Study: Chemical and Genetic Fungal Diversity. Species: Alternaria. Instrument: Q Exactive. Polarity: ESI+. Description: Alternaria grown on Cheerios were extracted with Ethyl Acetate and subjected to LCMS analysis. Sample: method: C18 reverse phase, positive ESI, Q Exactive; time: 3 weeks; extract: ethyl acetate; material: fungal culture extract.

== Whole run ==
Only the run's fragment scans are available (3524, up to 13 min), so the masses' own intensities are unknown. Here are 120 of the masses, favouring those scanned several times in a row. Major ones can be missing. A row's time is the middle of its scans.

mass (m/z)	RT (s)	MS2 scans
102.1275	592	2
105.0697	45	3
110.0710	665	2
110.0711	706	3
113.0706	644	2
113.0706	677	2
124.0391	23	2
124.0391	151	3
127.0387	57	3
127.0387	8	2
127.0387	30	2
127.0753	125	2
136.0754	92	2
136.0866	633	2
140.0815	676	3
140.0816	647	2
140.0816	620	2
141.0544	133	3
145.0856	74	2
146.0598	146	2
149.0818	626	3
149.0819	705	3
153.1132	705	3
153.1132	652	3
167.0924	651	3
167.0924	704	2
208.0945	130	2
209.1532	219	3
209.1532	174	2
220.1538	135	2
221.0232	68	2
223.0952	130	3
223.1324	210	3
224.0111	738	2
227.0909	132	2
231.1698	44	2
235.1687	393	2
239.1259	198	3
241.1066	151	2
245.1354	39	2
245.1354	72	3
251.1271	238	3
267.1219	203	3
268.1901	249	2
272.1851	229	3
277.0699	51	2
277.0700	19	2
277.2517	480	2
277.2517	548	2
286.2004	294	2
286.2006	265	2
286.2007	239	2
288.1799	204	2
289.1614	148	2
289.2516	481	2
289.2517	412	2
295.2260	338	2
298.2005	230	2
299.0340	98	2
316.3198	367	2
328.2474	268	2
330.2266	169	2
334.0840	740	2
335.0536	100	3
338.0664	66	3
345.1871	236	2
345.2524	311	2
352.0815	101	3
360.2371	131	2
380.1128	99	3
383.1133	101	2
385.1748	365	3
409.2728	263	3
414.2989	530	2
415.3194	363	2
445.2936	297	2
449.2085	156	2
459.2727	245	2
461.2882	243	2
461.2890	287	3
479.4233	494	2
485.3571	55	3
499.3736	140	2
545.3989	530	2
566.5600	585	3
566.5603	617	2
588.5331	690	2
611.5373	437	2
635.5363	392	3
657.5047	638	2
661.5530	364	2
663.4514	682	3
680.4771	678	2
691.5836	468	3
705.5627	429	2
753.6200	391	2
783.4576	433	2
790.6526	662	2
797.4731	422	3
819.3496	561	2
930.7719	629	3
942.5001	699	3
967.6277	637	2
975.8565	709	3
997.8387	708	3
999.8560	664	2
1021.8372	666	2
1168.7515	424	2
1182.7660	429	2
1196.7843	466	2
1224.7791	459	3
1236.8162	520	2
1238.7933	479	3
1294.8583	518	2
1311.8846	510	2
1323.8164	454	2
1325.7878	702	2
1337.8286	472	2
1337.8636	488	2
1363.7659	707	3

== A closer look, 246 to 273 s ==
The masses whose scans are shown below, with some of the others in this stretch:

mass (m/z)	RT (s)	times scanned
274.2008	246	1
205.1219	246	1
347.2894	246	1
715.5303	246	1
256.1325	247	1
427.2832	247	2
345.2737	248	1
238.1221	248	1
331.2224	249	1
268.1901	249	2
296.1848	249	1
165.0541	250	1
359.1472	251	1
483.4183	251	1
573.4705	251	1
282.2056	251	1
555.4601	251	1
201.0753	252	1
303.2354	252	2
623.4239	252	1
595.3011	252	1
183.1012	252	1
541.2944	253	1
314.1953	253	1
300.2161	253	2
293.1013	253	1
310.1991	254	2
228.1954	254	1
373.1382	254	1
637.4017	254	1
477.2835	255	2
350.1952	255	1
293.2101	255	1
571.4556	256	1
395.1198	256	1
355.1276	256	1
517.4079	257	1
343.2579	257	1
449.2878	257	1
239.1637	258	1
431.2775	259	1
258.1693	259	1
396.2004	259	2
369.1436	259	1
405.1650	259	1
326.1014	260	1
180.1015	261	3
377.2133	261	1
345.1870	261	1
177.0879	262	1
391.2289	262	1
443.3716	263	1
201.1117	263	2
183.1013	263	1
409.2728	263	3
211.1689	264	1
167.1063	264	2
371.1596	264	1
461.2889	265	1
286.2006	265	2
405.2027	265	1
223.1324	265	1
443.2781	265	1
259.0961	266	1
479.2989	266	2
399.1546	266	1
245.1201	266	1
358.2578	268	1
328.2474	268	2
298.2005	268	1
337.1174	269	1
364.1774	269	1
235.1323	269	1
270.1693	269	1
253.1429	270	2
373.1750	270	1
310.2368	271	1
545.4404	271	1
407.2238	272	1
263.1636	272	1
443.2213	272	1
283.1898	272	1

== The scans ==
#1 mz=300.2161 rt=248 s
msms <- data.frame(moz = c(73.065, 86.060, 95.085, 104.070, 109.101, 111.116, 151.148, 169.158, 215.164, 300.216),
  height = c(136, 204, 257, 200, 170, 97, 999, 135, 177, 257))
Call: Composition C16H30NO4+; not identified further. Estimated probability 0.98.
Peaks:
- 300.216 = precursor
- 215.164 = C12H23O3+
- 169.158 = C11H21O+
- 151.148 = C11H19+
- 111.116 = C8H15+
- 109.101 = C8H13+
- 104.070 = C4H10NO2+
- 95.085 = C7H11+
- 86.060 = C4H8NO+
- 73.065 = C4H9O+

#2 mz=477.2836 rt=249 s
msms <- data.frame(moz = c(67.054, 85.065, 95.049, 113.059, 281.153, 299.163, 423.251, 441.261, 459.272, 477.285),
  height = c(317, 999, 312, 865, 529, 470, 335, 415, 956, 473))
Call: Composition C27H41O7+; not identified further. Estimated probability 1.00.
Peaks:
- 477.285 = precursor
- 459.272 = C27H39O6+
- 441.261 = C27H37O5+
- 423.251 = C27H35O4+
- 299.163 = C19H23O3+
- 113.059 = C6H9O2+
- 95.049 = C6H7O+
- 85.065 = C5H9O+
- 67.054 = C5H7+

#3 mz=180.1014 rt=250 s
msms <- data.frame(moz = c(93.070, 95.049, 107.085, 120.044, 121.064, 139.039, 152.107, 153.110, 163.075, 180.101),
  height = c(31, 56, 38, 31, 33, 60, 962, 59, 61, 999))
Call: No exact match. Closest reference: Bupicomide, CCCCc1ccc(C(N)=O)nc1 ([M+H]+ 179.1179), shifted by +0.9840 (+O -HN). Likely C10H13NO2, observed as [M+H]+. Treat the relationship as a lead only.
Peaks:
- 180.101 = precursor
- 152.107 = C9H14NO+
- 107.085 = C8H11+
- 93.070 = C7H9+

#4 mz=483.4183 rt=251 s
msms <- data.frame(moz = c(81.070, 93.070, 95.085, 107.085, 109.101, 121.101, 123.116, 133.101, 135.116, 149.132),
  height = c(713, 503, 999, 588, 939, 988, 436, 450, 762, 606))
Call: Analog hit: Protopanaxadiol | CC(C)=CCCC(C)(O)C1CCC2(C)C1C(O)CC1C3(C)CCC(O)C(C)(C)C3CCC12C | [M+H-2H2O]+ | delta +58.0419 | +C3H6O. That gives C33H55O2+. The link is tentative.
Peaks:
- 149.132 = C11H17+
- 135.116 = C10H15+
- 133.101 = C10H13+
- 109.101 = C8H13+
- 107.085 = C8H11+
- 95.085 = C7H11+
- 93.070 = C7H9+
- 81.070 = C6H9+

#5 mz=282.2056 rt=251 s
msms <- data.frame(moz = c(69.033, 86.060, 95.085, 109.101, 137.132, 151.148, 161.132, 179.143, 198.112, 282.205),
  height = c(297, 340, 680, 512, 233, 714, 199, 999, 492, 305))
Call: Composition C16H28NO3+; not identified further. Estimated probability 0.99.
Peaks:
- 282.205 = precursor
- 198.112 = C10H16NO3+
- 179.143 = C12H19O+
- 161.132 = C12H17+
- 151.148 = C11H19+
- 137.132 = C10H17+
- 109.101 = C8H13+
- 95.085 = C7H11+
- 86.060 = C4H8NO+
- 69.033 = C4H5O+

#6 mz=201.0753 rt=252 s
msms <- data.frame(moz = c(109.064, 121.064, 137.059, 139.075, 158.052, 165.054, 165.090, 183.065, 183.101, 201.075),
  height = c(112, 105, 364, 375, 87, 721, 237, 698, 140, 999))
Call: Composition C9H13O5+; not identified further. Estimated probability 1.00.
Peaks:
- 201.075 = precursor
- 183.065 = C9H11O4+
- 165.054 = C9H9O3+
- 139.075 = C8H11O2+
- 137.059 = C8H9O2+
- 121.064 = C8H9O+
- 109.064 = C7H9O+

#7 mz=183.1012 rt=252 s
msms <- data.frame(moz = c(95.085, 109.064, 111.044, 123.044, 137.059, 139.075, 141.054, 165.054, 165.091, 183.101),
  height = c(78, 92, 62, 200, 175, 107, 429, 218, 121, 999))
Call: Ion C10H15O3+, likely [M+H]+ of C10H14O3; structure open. Estimated probability 0.86.
Peaks:
- 183.101 = precursor
- 165.091 = C10H13O2+
- 141.054 = C7H9O3+
- 139.075 = C8H11O2+
- 137.059 = C8H9O2+
- 123.044 = C7H7O2+
- 111.044 = C6H7O2+
- 109.064 = C7H9O+
- 95.085 = C7H11+

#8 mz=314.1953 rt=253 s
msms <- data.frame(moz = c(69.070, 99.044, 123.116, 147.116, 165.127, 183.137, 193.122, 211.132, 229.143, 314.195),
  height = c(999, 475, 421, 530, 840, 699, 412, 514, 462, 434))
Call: Best ion formula, uncertain: C16H28NO5+. This scan alone may not settle the call. Estimated probability 0.81.
Peaks:
- 314.195 = precursor
- 229.143 = C12H21O4+
- 211.132 = C12H19O3+
- 193.122 = C12H17O2+
- 183.137 = C11H19O2+
- 165.127 = C11H17O+
- 147.116 = C11H15+
- 99.044 = C5H7O2+
- 69.070 = C5H9+

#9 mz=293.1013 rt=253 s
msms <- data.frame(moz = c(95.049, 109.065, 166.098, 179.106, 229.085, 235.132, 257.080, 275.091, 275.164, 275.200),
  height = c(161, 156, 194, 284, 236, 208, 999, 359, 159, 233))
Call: [M+H]+ of C15H16O6; a weak lead is Altenuene, COc1cc(O)c2c(c1)C1=CC(O)C(O)CC1(C)OC2=O or something close to it. Estimated probability 0.67.
Possible structures for C15H16O6 [M+H]+ (probability):
- Altenuene, COc1cc(O)c2c(c1)C1=CC(O)C(O)CC1(C)OC2=O, p=46%
- not listed, p=54%
Peaks:
- 275.091 = C15H15O5+
- 257.080 = C15H13O4+
- 229.085 = C14H13O3+
- 179.106 = C11H15O2+
- 166.098 = C10H14O2+•
- 109.065 = C7H9O+
- 95.049 = C6H7O+

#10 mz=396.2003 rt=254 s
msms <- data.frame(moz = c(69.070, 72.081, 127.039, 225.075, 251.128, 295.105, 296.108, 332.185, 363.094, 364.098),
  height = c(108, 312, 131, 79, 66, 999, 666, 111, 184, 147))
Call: Ion C20H30NO7+, likely [M+H]+ of C20H29NO7; structure open. Estimated probability 0.94.
Peaks:
- 332.185 = C19H26NO4+
- 295.105 = C14H17NO6+•
- 251.128 = C14H19O4+
- 225.075 = C11H13O5+
- 127.039 = C6H7O3+
- 72.081 = C4H10N+
- 69.070 = C5H9+

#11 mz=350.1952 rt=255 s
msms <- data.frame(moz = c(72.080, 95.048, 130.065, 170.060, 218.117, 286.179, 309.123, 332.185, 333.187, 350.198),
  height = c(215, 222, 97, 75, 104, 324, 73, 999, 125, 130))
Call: Ion C19H28NO5+, likely [M+H]+ of C19H27NO5; structure open. Estimated probability 0.93.
Peaks:
- 350.198 = precursor
- 332.185 = C19H26NO4+
- 286.179 = C18H24NO2+
- 218.117 = C13H16NO2+
- 170.060 = C11H8NO+
- 130.065 = C9H8N+
- 72.080 = C4H10N+

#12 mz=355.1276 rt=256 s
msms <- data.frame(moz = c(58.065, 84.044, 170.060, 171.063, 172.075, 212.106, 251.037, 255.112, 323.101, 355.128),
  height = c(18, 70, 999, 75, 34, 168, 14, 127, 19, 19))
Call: Best ion formula, uncertain: C19H19N2O5+. This ion alone may not settle the call. Estimated probability 0.72.
Peaks:
- 355.128 = precursor
- 255.112 = C15H15N2O2+
- 212.106 = C14H14NO+
- 170.060 = C11H8NO+
- 84.044 = C4H6NO+

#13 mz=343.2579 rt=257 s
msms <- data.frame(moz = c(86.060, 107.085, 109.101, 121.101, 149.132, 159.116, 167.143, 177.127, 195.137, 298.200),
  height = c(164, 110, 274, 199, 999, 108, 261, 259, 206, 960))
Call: Best ion formula, uncertain: C18H35N2O4+. Estimated probability 0.63.
Peaks:
- 298.200 = C16H28NO4+
- 195.137 = C12H19O2+
- 177.127 = C12H17O+
- 167.143 = C11H19O+
- 159.116 = C12H15+
- 149.132 = C11H17+
- 109.101 = C8H13+
- 107.085 = C8H11+
- 86.060 = C4H8NO+

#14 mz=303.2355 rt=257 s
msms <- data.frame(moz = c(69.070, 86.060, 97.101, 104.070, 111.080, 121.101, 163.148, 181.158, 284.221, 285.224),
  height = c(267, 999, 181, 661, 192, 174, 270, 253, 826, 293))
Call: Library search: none. Formula: undetermined. Low-mass fragments fit 97.101 C7H13+, 86.060 C4H8NO+, 69.070 C5H9+.

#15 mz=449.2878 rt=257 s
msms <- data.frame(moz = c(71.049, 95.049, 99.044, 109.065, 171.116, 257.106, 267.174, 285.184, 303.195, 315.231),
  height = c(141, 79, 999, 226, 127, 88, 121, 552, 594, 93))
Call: Composition C26H41O6+; not identified further. Estimated probability 0.98. Class: Steroids and steroid derivatives.
Peaks:
- 315.231 = C21H31O2+
- 303.195 = C19H27O3+
- 285.184 = C19H25O2+
- 171.116 = C13H15+
- 109.065 = C7H9O+
- 99.044 = C5H7O2+
- 95.049 = C6H7O+
- 71.049 = C4H7O+

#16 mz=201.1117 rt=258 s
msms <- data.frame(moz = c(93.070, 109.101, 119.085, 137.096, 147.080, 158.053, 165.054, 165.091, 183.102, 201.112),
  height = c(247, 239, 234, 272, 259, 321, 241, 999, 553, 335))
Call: Ion C10H17O4+, likely [M+H]+ of C10H16O4; structure open. Estimated probability 0.93.
Peaks:
- 201.112 = precursor
- 183.102 = C10H15O3+
- 165.091 = C10H13O2+
- 147.080 = C10H11O+
- 137.096 = C9H13O+
- 119.085 = C9H11+
- 109.101 = C8H13+
- 93.070 = C7H9+

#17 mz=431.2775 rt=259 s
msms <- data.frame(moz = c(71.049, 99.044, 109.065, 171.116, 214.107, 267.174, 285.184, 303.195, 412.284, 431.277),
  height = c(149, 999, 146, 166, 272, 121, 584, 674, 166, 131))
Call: Best ion formula, uncertain: C26H39O5+. Estimated probability 0.76.
Peaks:
- 431.277 = precursor
- 303.195 = C19H27O3+
- 285.184 = C19H25O2+
- 267.174 = C19H23O+
- 171.116 = C13H15+
- 109.065 = C7H9O+
- 99.044 = C5H7O2+
- 71.049 = C4H7O+

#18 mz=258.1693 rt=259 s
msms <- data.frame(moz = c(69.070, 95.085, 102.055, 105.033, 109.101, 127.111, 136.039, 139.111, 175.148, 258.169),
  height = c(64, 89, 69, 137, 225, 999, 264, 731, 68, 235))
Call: Composition C13H24NO4+; not identified further. Estimated probability 0.95.
Peaks:
- 258.169 = precursor
- 139.111 = C9H15O+
- 136.039 = C7H6NO2+
- 127.111 = C8H15O+
- 109.101 = C8H13+
- 105.033 = C7H5O+
- 102.055 = C4H8NO2+
- 95.085 = C7H11+
- 69.070 = C5H9+

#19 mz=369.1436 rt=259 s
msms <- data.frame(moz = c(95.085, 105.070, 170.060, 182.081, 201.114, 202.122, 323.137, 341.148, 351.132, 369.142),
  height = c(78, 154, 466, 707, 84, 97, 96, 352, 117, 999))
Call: Ion C20H21N2O5+, likely [M+H]+ of C20H20N2O5; structure open. Estimated probability 0.94.
Peaks:
- 369.142 = precursor
- 351.132 = C20H19N2O4+
- 341.148 = C19H21N2O4+
- 323.137 = C19H19N2O3+
- 202.122 = C13H16NO+
- 201.114 = C13H15NO+•
- 182.081 = C9H12NO3+
- 170.060 = C11H8NO+
- 105.070 = C8H9+
- 95.085 = C7H11+

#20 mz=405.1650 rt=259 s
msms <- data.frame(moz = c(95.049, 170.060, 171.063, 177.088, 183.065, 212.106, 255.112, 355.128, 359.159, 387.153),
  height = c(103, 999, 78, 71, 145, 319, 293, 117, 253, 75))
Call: Best ion formula, uncertain: C20H25N2O7+. Estimated probability 0.76.
Peaks:
- 387.153 = C20H23N2O6+
- 359.159 = C19H23N2O5+
- 355.128 = C19H19N2O5+
- 255.112 = C15H15N2O2+
- 212.106 = C14H14NO+
- 183.065 = C9H11O4+
- 170.060 = C11H8NO+
- 95.049 = C6H7O+

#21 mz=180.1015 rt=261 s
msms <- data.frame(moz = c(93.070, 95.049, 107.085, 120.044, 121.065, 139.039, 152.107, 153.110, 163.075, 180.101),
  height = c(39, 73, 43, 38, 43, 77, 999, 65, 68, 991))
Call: Ion C10H14NO2+, likely [M+H]+ of C10H13NO2; structure open. Estimated probability 0.92.
Possible structures for C10H13NO2 [M+H]+ (probability):
- fusaric acid, CCCCc1ccc(C(=O)O)nc1, p=49%
- not listed, p=51%
Peaks:
- 180.101 = precursor
- 163.075 = C10H11O2+
- 152.107 = C9H14NO+
- 121.065 = C8H9O+
- 107.085 = C8H11+
- 95.049 = C6H7O+

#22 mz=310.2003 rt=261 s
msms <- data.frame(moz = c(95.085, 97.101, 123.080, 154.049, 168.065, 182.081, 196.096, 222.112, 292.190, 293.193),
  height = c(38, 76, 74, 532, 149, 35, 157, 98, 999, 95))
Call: Ion C17H28NO4+, likely [M+H]+ of C17H27NO4; structure open. Estimated probability 0.98.
Possible structures for C17H27NO4 [M+H]+ (probability):
- COn1ccc(O)c(C2C(C)CC(C)CC(C)(O)C2C)c1=O, p=49%
- CCC1C(c2c(O)ccn(O)c2=O)C(C)CC(C)CC1(C)O (in silico), p=3%
- not listed, p=48%
Peaks:
- 292.190 = C17H26NO3+
- 222.112 = C12H16NO3+
- 196.096 = C10H14NO3+
- 168.065 = C8H10NO3+
- 154.049 = C7H8NO3+
- 123.080 = C8H11O+
- 97.101 = C7H13+

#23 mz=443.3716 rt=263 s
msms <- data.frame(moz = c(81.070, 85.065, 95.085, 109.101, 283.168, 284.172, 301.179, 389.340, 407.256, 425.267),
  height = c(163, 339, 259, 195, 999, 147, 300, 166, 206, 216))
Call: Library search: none. Formula: undetermined. Losses from the precursor: 3 H2O to 389.340. Low-mass fragments fit 109.101 C8H13+, 95.085 C7H11+, 85.065 C5H9O+, 81.070 C6H9+.

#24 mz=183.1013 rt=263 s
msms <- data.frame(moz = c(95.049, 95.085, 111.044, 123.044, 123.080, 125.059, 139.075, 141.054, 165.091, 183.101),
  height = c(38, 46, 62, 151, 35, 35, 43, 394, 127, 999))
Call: Composition C10H15O3+; not identified further. Estimated probability 1.00.
Peaks:
- 183.101 = precursor
- 165.091 = C10H13O2+
- 141.054 = C7H9O3+
- 139.075 = C8H11O2+
- 125.059 = C7H9O2+
- 123.080 = C8H11O+
- 123.044 = C7H7O2+
- 111.044 = C6H7O2+
- 95.085 = C7H11+
- 95.049 = C6H7O+

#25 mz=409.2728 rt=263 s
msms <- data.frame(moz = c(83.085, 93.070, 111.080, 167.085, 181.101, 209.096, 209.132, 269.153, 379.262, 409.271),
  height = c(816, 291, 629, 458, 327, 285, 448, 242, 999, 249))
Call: Composition C27H37O3+; not identified further. Estimated probability 0.99.
Peaks:
- 409.271 = precursor
- 379.262 = C26H35O2+
- 269.153 = C18H21O2+
- 209.132 = C16H17+
- 209.096 = C15H13O+
- 181.101 = C14H13+
- 167.085 = C13H11+
- 111.080 = C7H11O+
- 93.070 = C7H9+
- 83.085 = C6H11+

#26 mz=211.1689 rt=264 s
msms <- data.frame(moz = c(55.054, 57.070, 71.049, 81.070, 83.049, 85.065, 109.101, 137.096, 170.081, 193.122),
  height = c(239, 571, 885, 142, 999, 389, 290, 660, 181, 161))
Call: Composition C13H23O2+; not identified further. Estimated probability 0.99.
Peaks:
- 137.096 = C9H13O+
- 109.101 = C8H13+
- 85.065 = C5H9O+
- 83.049 = C5H7O+
- 81.070 = C6H9+
- 71.049 = C4H7O+
- 57.070 = C4H9+
- 55.054 = C4H7+

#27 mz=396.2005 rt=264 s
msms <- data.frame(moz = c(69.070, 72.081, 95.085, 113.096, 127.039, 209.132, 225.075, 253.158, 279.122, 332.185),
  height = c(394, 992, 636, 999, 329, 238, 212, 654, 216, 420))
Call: Composition C20H30NO7+; not identified further. Estimated probability 0.99.
Peaks:
- 332.185 = C19H26NO4+
- 279.122 = C15H19O5+
- 253.158 = C18H21O+
- 225.075 = C11H13O5+
- 209.132 = C16H17+
- 127.039 = C6H7O3+
- 113.096 = C7H13O+
- 95.085 = C7H11+
- 72.081 = C4H10N+
- 69.070 = C5H9+

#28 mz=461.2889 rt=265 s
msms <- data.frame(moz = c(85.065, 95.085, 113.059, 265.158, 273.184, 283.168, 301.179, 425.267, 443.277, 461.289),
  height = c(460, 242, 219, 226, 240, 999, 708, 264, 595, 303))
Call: Composition C27H41O6+; not identified further. Estimated probability 1.00.
Peaks:
- 461.289 = precursor
- 443.277 = C27H39O5+
- 425.267 = C27H37O4+
- 301.179 = C19H25O3+
- 283.168 = C19H23O2+
- 273.184 = C18H25O2+
- 113.059 = C6H9O2+
- 95.085 = C7H11+
- 85.065 = C5H9O+

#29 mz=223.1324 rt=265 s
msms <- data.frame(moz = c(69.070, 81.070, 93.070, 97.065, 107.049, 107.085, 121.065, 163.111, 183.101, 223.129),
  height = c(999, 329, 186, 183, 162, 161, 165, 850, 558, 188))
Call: Composition C13H19O3+; not identified further. Estimated probability 1.00.
Peaks:
- 183.101 = C10H15O3+
- 163.111 = C11H15O+
- 121.065 = C8H9O+
- 107.085 = C8H11+
- 107.049 = C7H7O+
- 97.065 = C6H9O+
- 93.070 = C7H9+
- 81.070 = C6H9+
- 69.070 = C5H9+

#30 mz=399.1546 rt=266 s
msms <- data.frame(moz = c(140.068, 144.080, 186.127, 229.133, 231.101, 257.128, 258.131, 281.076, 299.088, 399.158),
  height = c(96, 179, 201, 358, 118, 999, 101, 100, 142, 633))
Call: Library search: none. Formula: undetermined. Low-mass fragments fit 144.080 C10H10N+.

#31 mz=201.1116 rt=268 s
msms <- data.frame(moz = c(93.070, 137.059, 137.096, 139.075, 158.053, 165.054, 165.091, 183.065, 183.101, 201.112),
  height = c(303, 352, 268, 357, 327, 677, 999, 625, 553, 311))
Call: Ion C10H17O4+, likely [M+H]+ of C10H16O4; structure open. Estimated probability 0.74.
Peaks:
- 201.112 = precursor
- 183.101 = C10H15O3+
- 165.091 = C10H13O2+
- 139.075 = C8H11O2+
- 137.096 = C9H13O+
- 137.059 = C8H9O2+
- 93.070 = C7H9+

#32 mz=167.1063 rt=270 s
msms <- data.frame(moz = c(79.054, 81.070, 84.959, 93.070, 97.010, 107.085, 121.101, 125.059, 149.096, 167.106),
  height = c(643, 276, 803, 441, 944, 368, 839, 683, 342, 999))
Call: Ion C10H15O2+, likely [M+H]+ of C10H14O2; structure open. Estimated probability 0.74.
Possible structures for C10H14O2 [M+H]+ (probability):
- Perillic acid, C=C(C)C1CC=C(C(=O)O)CC1, p=20%
- myrtenic acid, CC1(C)C2CC=C(C(=O)O)C1C2, p=6%
- not listed, p=74%
Peaks:
- 167.106 = precursor
- 149.096 = C10H13O+
- 125.059 = C7H9O2+
- 107.085 = C8H11+
- 93.070 = C7H9+
- 81.070 = C6H9+
- 79.054 = C6H7+

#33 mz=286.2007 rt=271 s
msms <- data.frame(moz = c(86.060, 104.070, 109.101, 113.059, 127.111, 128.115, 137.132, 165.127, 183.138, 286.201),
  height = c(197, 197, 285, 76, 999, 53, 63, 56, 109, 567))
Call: Composition C15H28NO4+; not identified further. Estimated probability 0.99.
Peaks:
- 286.201 = precursor
- 183.138 = C11H19O2+
- 165.127 = C11H17O+
- 137.132 = C10H17+
- 127.111 = C8H15O+
- 113.059 = C6H9O2+
- 109.101 = C8H13+
- 104.070 = C4H10NO2+
- 86.060 = C4H8NO+

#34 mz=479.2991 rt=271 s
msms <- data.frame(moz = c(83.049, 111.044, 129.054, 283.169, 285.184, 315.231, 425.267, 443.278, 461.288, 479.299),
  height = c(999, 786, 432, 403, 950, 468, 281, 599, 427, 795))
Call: Composition C27H43O7+; not identified further. Estimated probability 1.00. Class: Steroids and steroid derivatives.
Peaks:
- 479.299 = precursor
- 461.288 = C27H41O6+
- 443.278 = C27H39O5+
- 425.267 = C27H37O4+
- 315.231 = C21H31O2+
- 285.184 = C19H25O2+
- 129.054 = C6H9O3+
- 111.044 = C6H7O2+
- 83.049 = C5H7O+

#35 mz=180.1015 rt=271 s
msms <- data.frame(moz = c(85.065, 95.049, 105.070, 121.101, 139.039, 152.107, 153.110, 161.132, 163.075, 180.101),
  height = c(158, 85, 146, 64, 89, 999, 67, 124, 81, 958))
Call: Ion C10H14NO2+, likely [M+H]+ of C10H13NO2; structure open. Estimated probability 0.91.
Possible structures for C10H13NO2 [M+H]+ (probability):
- fusaric acid, CCCCc1ccc(C(=O)O)nc1, p=48%
- not listed, p=52%
Peaks:
- 180.101 = precursor
- 163.075 = C10H11O2+
- 152.107 = C9H14NO+
- 105.070 = C8H9+
- 95.049 = C6H7O+
- 85.065 = C5H9O+

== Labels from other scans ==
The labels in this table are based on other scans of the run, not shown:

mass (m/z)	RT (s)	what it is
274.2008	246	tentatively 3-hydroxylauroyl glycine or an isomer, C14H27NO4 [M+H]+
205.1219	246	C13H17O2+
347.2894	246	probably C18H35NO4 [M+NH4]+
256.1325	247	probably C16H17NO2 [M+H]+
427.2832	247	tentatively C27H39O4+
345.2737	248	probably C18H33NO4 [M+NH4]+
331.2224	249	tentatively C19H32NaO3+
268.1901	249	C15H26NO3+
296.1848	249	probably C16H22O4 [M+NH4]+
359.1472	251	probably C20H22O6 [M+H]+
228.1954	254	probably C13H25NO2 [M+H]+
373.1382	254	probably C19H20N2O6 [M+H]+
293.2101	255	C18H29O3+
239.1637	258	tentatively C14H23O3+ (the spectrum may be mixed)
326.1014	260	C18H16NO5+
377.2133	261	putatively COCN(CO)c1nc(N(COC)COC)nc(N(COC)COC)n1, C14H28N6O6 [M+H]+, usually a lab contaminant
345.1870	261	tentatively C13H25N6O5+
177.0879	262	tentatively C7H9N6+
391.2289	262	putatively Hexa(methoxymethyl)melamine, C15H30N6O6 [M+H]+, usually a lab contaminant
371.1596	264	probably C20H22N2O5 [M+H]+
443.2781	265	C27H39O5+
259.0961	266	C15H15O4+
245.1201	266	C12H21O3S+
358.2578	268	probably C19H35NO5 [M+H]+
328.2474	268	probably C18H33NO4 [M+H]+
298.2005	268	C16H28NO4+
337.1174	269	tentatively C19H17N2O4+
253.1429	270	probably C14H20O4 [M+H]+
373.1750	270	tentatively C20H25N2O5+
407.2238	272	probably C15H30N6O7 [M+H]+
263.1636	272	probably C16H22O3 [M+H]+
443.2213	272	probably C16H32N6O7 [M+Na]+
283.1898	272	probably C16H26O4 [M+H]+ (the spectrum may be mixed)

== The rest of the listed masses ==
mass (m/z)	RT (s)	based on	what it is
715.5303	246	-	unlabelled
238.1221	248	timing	probably [M+H-H2O]+ of the molecule that gives 256.1325 (C16H17NO2)
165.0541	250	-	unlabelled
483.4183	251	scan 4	C33H55O2+
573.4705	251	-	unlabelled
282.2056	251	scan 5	C16H28NO3+
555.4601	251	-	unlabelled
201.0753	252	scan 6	C9H13O5+
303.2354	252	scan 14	unlabelled
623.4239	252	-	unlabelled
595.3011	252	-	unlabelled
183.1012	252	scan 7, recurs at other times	probably C10H14O3 [M+H]+ (perhaps background, or a peak's tail)
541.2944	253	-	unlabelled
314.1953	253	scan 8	tentatively C16H28NO5+
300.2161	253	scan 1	C16H30NO4+
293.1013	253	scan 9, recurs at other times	tentatively Altenuene or an isomer, C15H16O6 [M+H]+ (perhaps background, or a peak's tail)
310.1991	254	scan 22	probably C17H27NO4 [M+H]+
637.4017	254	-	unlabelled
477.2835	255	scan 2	C27H41O7+
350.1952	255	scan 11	probably C19H27NO5 [M+H]+
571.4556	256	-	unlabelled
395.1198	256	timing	probably [M+Na]+ of the molecule that gives 373.1382 (C19H20N2O6)
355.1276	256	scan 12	tentatively C19H19N2O5+
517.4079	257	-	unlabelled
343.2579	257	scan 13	tentatively C18H35N2O4+
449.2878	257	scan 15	C26H41O6+
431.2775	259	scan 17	tentatively C26H39O5+
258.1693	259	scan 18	C13H24NO4+
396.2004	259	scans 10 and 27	probably C20H29NO7 [M+H]+
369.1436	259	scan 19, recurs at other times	probably C20H20N2O5 [M+H]+ (perhaps background, or a peak's tail)
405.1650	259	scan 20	tentatively C20H25N2O7+
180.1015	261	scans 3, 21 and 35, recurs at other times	probably C10H13NO2 [M+H]+ (perhaps background, or a peak's tail)
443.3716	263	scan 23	unlabelled
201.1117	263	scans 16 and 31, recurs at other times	probably C10H16O4 [M+H]+ (perhaps background, or a peak's tail)
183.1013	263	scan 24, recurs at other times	C10H15O3+ (perhaps background, or a peak's tail)
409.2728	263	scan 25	C27H37O3+
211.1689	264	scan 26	C13H23O2+
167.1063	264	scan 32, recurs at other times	probably C10H14O2 [M+H]+ (perhaps background, or a peak's tail)
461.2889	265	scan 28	C27H41O6+
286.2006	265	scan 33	C15H28NO4+
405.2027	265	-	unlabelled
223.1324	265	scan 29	C13H19O3+
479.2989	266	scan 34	C27H43O7+
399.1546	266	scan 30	unlabelled
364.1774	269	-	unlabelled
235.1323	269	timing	probably [M+H-H2O]+ of the molecule that gives 253.1429 (C14H20O4)
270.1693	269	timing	probably [M+NH4]+ of the molecule that gives 253.1429 (C14H20O4)
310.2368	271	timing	probably [M+H-H2O]+ of the molecule that gives 328.2474 (C18H33NO4)
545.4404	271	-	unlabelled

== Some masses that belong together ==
- At 247 s, 2 masses probably come from one molecule, C16H17NO2: 256.1325 [M+H]+ and 238.1221 [M+H-H2O]+.
- At 254 s, 2 masses probably come from one molecule, C19H20N2O6: 373.1382 [M+H]+ and 395.1198 [M+Na]+.
- At 268 s, 2 masses probably come from one molecule, C18H33NO4: 328.2474 [M+H]+ and 310.2368 [M+H-H2O]+.
- At 270 s, 3 masses probably come from one molecule, C14H20O4: 253.1429 [M+H]+, 270.1693 [M+NH4]+ and 235.1323 [M+H-H2O]+.